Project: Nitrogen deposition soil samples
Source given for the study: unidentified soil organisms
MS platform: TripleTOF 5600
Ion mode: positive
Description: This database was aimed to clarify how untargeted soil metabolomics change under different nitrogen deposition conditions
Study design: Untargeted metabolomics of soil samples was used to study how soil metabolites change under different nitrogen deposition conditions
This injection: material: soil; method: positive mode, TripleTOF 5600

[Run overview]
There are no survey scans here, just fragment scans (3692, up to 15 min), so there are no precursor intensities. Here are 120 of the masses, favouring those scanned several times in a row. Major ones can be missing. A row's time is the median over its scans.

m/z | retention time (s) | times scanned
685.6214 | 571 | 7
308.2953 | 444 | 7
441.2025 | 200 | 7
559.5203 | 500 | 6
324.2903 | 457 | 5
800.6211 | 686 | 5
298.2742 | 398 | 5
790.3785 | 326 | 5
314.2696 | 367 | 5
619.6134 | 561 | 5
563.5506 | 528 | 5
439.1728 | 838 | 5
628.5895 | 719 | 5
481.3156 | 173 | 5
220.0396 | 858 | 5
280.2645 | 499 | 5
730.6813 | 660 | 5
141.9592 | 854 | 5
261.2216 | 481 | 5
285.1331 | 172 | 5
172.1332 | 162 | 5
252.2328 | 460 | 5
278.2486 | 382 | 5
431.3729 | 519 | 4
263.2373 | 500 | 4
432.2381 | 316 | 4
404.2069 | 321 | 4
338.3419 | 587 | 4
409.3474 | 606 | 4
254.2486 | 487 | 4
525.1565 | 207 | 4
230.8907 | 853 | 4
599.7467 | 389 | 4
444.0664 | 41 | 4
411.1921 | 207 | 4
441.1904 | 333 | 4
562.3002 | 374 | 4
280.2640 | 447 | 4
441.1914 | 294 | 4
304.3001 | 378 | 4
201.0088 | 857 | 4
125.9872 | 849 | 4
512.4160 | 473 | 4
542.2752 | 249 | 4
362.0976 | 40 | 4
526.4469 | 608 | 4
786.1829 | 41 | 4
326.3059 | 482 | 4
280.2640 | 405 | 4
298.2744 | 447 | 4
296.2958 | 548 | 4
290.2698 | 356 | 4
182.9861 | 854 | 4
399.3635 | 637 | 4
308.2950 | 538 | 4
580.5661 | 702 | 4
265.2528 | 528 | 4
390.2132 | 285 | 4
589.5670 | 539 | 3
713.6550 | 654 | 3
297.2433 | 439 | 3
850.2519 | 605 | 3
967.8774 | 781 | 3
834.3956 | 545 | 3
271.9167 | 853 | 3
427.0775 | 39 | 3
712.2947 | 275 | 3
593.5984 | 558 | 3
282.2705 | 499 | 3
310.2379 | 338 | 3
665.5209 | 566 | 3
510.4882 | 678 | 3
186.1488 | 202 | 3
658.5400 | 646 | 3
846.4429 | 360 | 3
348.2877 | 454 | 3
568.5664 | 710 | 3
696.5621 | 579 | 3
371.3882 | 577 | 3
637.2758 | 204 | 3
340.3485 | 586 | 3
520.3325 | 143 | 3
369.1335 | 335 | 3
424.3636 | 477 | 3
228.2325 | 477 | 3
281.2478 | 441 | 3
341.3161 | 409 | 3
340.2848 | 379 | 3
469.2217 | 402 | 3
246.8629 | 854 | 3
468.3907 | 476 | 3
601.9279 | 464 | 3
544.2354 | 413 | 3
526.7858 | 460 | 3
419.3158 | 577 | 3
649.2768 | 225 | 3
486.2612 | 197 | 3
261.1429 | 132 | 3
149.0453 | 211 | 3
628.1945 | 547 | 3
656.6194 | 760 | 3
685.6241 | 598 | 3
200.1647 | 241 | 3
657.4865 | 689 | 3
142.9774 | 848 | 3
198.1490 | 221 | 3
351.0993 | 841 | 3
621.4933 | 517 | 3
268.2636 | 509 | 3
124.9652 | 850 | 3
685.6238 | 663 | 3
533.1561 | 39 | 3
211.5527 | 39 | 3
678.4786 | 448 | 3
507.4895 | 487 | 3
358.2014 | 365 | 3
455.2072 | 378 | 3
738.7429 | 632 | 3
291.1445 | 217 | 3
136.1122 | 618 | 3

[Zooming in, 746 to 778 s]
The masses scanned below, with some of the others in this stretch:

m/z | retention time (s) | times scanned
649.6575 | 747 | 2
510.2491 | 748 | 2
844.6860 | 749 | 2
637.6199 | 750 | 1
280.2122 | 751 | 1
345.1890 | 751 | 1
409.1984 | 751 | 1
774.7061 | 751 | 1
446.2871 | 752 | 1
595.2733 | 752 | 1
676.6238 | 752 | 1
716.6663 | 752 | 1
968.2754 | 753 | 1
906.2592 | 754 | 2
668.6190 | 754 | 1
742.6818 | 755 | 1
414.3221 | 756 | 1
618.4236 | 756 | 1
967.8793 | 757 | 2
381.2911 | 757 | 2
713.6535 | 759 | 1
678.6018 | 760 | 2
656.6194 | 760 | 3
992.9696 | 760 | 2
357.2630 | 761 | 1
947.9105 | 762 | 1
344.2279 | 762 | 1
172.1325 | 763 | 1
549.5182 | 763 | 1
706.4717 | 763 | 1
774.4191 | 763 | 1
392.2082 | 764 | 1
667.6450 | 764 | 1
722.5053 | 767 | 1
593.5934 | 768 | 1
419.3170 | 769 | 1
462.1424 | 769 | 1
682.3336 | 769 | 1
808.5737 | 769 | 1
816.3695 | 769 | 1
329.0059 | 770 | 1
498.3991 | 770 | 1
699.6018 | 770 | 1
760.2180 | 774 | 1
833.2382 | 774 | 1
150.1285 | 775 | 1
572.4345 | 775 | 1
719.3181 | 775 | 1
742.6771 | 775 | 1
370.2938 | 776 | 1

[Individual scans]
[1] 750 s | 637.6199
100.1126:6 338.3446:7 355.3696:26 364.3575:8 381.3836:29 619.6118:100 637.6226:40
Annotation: Ion C40H81N2O3+, likely [M+H]+ of C40H80N2O3; structure open. (p = 0.99).
Ranked candidates for C40H80N2O3 [M+H]+:
  6% CCCCCCCCCCCCCCCC(=O)NCCCCCCNC(=O)CCCCCCCCCCC(O)CCCCCC (in silico)
  4% CCCCCCCCCCCCCCCC(=O)NCCCCCCNC(=O)CC(O)CCCCCCCCCCCCCCC (in silico)
  90% not listed
Assigned peaks:
  100.1126 = C6H14N+
  338.3446 = C22H44NO+
  355.3696 = C22H47N2O+
  364.3575 = C24H46NO+
  381.3836 = C24H49N2O+
  619.6118 = C40H79N2O2+ loss of H2O
  637.6226 = precursor

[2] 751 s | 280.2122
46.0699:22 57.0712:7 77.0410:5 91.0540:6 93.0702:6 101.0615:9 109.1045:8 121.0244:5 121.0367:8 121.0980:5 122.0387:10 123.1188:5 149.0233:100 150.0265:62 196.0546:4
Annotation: Small ions: 93.0702 C7H9+, 57.0712 C4H9+.

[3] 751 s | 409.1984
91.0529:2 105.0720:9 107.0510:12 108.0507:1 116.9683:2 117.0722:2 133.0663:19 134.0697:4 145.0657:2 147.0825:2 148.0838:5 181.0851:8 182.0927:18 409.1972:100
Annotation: Ion formula probably C23H30NaO5+. Another ion of the same compound would help confirm this. (p = 0.85).
Assigned peaks:
  107.0510 = C7H7O+
  133.0663 = C9H9O+
  145.0657 = C10H9O+
  409.1972 = precursor

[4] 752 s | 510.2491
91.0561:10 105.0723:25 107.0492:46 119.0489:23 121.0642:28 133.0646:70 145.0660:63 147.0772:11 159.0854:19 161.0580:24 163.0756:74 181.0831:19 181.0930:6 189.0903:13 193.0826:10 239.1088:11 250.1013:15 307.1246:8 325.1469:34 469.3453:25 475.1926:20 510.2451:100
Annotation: Ion formula probably C29H36NO7+. (p = 0.51).
Assigned peaks:
  107.0492 = C7H7O+
  119.0489 = C8H7O+
  121.0642 = C8H9O+
  133.0646 = C9H9O+
  145.0660 = C10H9O+
  163.0756 = C10H11O2+
  189.0903 = C12H13O2+
  239.1088 = C16H15O2+
  325.1469 = C20H21O4+
  510.2451 = precursor

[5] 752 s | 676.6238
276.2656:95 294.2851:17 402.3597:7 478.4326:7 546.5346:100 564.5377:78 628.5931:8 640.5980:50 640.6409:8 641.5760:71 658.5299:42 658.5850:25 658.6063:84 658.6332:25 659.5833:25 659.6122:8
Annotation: Tentatively the lipid Cer 43:3;O3 (C43H81NO4, [M+H]+).

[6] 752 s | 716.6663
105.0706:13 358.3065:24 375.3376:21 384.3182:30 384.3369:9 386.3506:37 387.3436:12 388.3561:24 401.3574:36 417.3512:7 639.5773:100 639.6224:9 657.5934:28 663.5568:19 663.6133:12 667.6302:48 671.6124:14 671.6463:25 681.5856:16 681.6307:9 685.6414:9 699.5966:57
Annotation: Precursor loses CH3NO to 671.6463, C2H7N to 671.6124, C3H9N to 657.5934. Small ions: 105.0706 C8H9+.

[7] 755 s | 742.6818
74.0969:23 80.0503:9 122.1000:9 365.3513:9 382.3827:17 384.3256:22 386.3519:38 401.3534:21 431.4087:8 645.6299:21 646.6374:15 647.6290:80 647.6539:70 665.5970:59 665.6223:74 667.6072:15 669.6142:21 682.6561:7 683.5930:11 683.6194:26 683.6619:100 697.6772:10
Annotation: Small ions: 80.0503 C5H6N+, 74.0969 C4H12N+.

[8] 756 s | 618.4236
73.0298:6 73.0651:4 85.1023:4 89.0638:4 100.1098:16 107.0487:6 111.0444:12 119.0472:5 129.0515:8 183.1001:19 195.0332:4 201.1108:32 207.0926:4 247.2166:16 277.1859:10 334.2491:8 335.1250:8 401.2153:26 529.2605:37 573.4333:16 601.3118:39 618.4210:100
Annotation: Small ions: 85.1023 C6H13+, 73.0298 C3H5O2+.

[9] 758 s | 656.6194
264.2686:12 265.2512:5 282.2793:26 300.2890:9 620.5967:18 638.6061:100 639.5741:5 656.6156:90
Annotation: Tentatively the lipid Cer 40:0;O4 (C40H81NO5, [M+H]+). (p = 0.54).
Assigned peaks:
  264.2686 = C18H34N+
  265.2512 = C18H33O+
  282.2793 = C18H36NO+
  300.2890 = C18H38NO2+
  620.5967 = C40H78NO3+ loss of 2 H2O
  638.6061 = C40H80NO4+ loss of H2O
  656.6156 = precursor

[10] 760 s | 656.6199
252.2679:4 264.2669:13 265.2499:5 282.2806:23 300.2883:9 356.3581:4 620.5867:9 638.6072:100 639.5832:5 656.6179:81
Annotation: Probably Cer 40:0;O4, C40H81NO5, as [M+H]+. (p = 0.89).
Assigned peaks:
  252.2679 = C17H34N+
  264.2669 = C18H34N+
  282.2806 = C18H36NO+
  300.2883 = C18H38NO2+
  638.6072 = C40H80NO4+ loss of H2O
  656.6179 = precursor

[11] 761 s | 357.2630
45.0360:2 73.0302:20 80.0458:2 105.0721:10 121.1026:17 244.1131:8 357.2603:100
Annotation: Small ions: 121.1026 C9H13+, 73.0302 C3H5O2+.

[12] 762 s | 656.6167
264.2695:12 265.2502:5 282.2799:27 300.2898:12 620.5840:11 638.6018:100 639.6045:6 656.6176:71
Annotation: Composition C40H82NO5+; not identified further. A better scan would help confirm this.

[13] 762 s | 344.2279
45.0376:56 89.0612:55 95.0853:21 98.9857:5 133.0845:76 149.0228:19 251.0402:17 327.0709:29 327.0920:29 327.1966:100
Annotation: Ion formula probably C14H34NO8+.

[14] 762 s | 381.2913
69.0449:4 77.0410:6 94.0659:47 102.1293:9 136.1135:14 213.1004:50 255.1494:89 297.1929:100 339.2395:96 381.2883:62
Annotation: Small ions: 136.1135 C9H14N+, 102.1293 C6H16N+, 94.0659 C6H8N+.

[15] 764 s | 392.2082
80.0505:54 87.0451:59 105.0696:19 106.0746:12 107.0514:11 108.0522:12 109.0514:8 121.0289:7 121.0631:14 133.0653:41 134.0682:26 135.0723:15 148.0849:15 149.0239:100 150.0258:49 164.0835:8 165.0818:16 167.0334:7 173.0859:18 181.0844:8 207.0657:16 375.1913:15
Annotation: Small ions: 87.0451 C4H7O2+, 80.0505 C5H6N+.

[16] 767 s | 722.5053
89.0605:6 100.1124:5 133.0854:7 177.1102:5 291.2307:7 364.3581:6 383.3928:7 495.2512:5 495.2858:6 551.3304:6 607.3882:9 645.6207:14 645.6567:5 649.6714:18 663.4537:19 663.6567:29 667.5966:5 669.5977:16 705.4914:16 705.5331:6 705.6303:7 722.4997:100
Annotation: Small ions: 100.1124 C6H14N+, 89.0605 C4H9O2+. Possible markers: 89.0605 (polyethylene glycol unit).

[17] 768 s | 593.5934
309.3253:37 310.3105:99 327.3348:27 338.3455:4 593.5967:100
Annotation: Ion formula probably C38H77N2O2+. A better scan would help confirm this. (p = 0.78).
Ranked candidates for C38H76N2O2 [M+H]+:
  38% CCCCCCCCCCCCCCCCCC(=O)NCCNC(=O)CCCCCCCCCCCCCCCCC
  16% CC(C)CCCCCCCCCCCCCCC(=O)NCCNC(=O)CCCCCCCCCCCCCCC(C)C
  46% not listed
Assigned peaks:
  309.3253 = C20H41N2+
  310.3105 = C20H40NO+
  338.3455 = C22H44NO+
  593.5967 = precursor

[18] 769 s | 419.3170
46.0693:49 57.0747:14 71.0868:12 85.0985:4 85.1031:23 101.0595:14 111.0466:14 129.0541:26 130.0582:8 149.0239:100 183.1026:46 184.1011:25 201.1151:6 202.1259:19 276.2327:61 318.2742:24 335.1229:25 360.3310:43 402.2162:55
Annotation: Ion formula probably C26H43O4+. A better scan would help confirm this.

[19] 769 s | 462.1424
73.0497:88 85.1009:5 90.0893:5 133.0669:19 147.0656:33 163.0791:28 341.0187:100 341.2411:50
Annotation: Likely siloxane background ion. (p = 0.95)

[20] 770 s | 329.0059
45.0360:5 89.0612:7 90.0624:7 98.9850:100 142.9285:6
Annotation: Candidate ion formulas, none certain: C12H10O9P+ 0.57. Small ions: 89.0612 C4H9O2+.

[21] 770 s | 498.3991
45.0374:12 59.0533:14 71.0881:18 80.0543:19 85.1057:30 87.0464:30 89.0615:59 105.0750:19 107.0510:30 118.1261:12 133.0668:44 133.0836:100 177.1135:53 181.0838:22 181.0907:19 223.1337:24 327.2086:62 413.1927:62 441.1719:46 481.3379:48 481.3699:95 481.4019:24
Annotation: Ion formula probably C25H56NO8+. A better scan would help confirm this.

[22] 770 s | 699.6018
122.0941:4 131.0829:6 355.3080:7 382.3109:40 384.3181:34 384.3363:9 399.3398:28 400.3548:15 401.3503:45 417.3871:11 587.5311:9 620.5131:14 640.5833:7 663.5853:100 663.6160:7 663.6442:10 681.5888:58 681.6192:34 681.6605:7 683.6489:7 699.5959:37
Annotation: Candidate ion formulas, none certain: C44H79N2O4+ 0.11. Precursor loses H2O to 681.5888, 2 H2O to 663.5853.

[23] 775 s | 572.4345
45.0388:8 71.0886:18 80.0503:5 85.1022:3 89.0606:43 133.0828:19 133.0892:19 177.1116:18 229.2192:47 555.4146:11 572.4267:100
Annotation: Small ions: 89.0606 C4H9O2+, 85.1022 C6H13+, 80.0503 C5H6N+. Possible markers: 89.0606 (polyethylene glycol unit).

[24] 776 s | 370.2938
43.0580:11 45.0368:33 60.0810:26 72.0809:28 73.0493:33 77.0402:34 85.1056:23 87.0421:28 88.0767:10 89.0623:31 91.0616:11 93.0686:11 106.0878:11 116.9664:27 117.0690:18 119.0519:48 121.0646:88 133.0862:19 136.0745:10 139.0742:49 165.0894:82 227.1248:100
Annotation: Ion formula probably C21H40NO4+.

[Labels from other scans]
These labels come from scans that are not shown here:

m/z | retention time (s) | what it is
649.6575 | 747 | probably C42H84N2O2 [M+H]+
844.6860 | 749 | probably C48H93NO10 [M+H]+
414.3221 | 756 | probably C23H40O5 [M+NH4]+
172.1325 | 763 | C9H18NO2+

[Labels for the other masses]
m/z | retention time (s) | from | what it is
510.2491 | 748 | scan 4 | tentatively C29H36NO7+
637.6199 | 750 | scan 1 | probably C40H80N2O3 [M+H]+
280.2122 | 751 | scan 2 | unknown
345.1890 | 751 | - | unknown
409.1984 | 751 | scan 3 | tentatively C23H30NaO5+
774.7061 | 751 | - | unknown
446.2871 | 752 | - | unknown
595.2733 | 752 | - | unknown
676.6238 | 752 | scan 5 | tentatively Cer 43:3;O3, C43H81NO4 [M+H]+
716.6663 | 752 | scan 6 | unknown
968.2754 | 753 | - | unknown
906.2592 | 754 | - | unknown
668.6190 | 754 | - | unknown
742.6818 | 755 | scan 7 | unknown
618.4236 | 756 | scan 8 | unknown
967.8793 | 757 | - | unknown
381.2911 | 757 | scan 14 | unknown
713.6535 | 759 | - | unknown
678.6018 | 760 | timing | probably [M+Na]+ of the molecule that gives 656.6194 (likely Cer 40:0;O4)
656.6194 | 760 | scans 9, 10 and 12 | likely Cer 40:0;O4, C40H81NO5 [M+H]+
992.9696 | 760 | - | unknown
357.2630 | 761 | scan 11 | unknown
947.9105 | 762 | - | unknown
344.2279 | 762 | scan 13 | tentatively C14H34NO8+
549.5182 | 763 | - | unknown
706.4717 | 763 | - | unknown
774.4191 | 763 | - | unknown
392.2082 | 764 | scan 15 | unknown
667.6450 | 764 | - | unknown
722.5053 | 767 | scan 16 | unknown
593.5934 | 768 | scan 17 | tentatively C38H77N2O2+
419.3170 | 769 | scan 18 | tentatively C26H43O4+
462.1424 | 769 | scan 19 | probably a siloxane background ion
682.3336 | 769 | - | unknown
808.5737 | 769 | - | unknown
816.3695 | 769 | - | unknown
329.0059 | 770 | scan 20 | unknown
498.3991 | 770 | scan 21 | tentatively C25H56NO8+
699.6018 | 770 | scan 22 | unknown
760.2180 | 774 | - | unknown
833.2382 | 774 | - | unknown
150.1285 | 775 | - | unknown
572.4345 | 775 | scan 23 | unknown
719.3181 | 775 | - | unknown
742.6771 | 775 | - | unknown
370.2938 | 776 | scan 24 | tentatively C21H40NO4+

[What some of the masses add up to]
- At 760 s, 2 masses probably come from one molecule, likely Cer 40:0;O4 (C40H81NO5): 656.6194 [M+H]+ and 678.6018 [M+Na]+.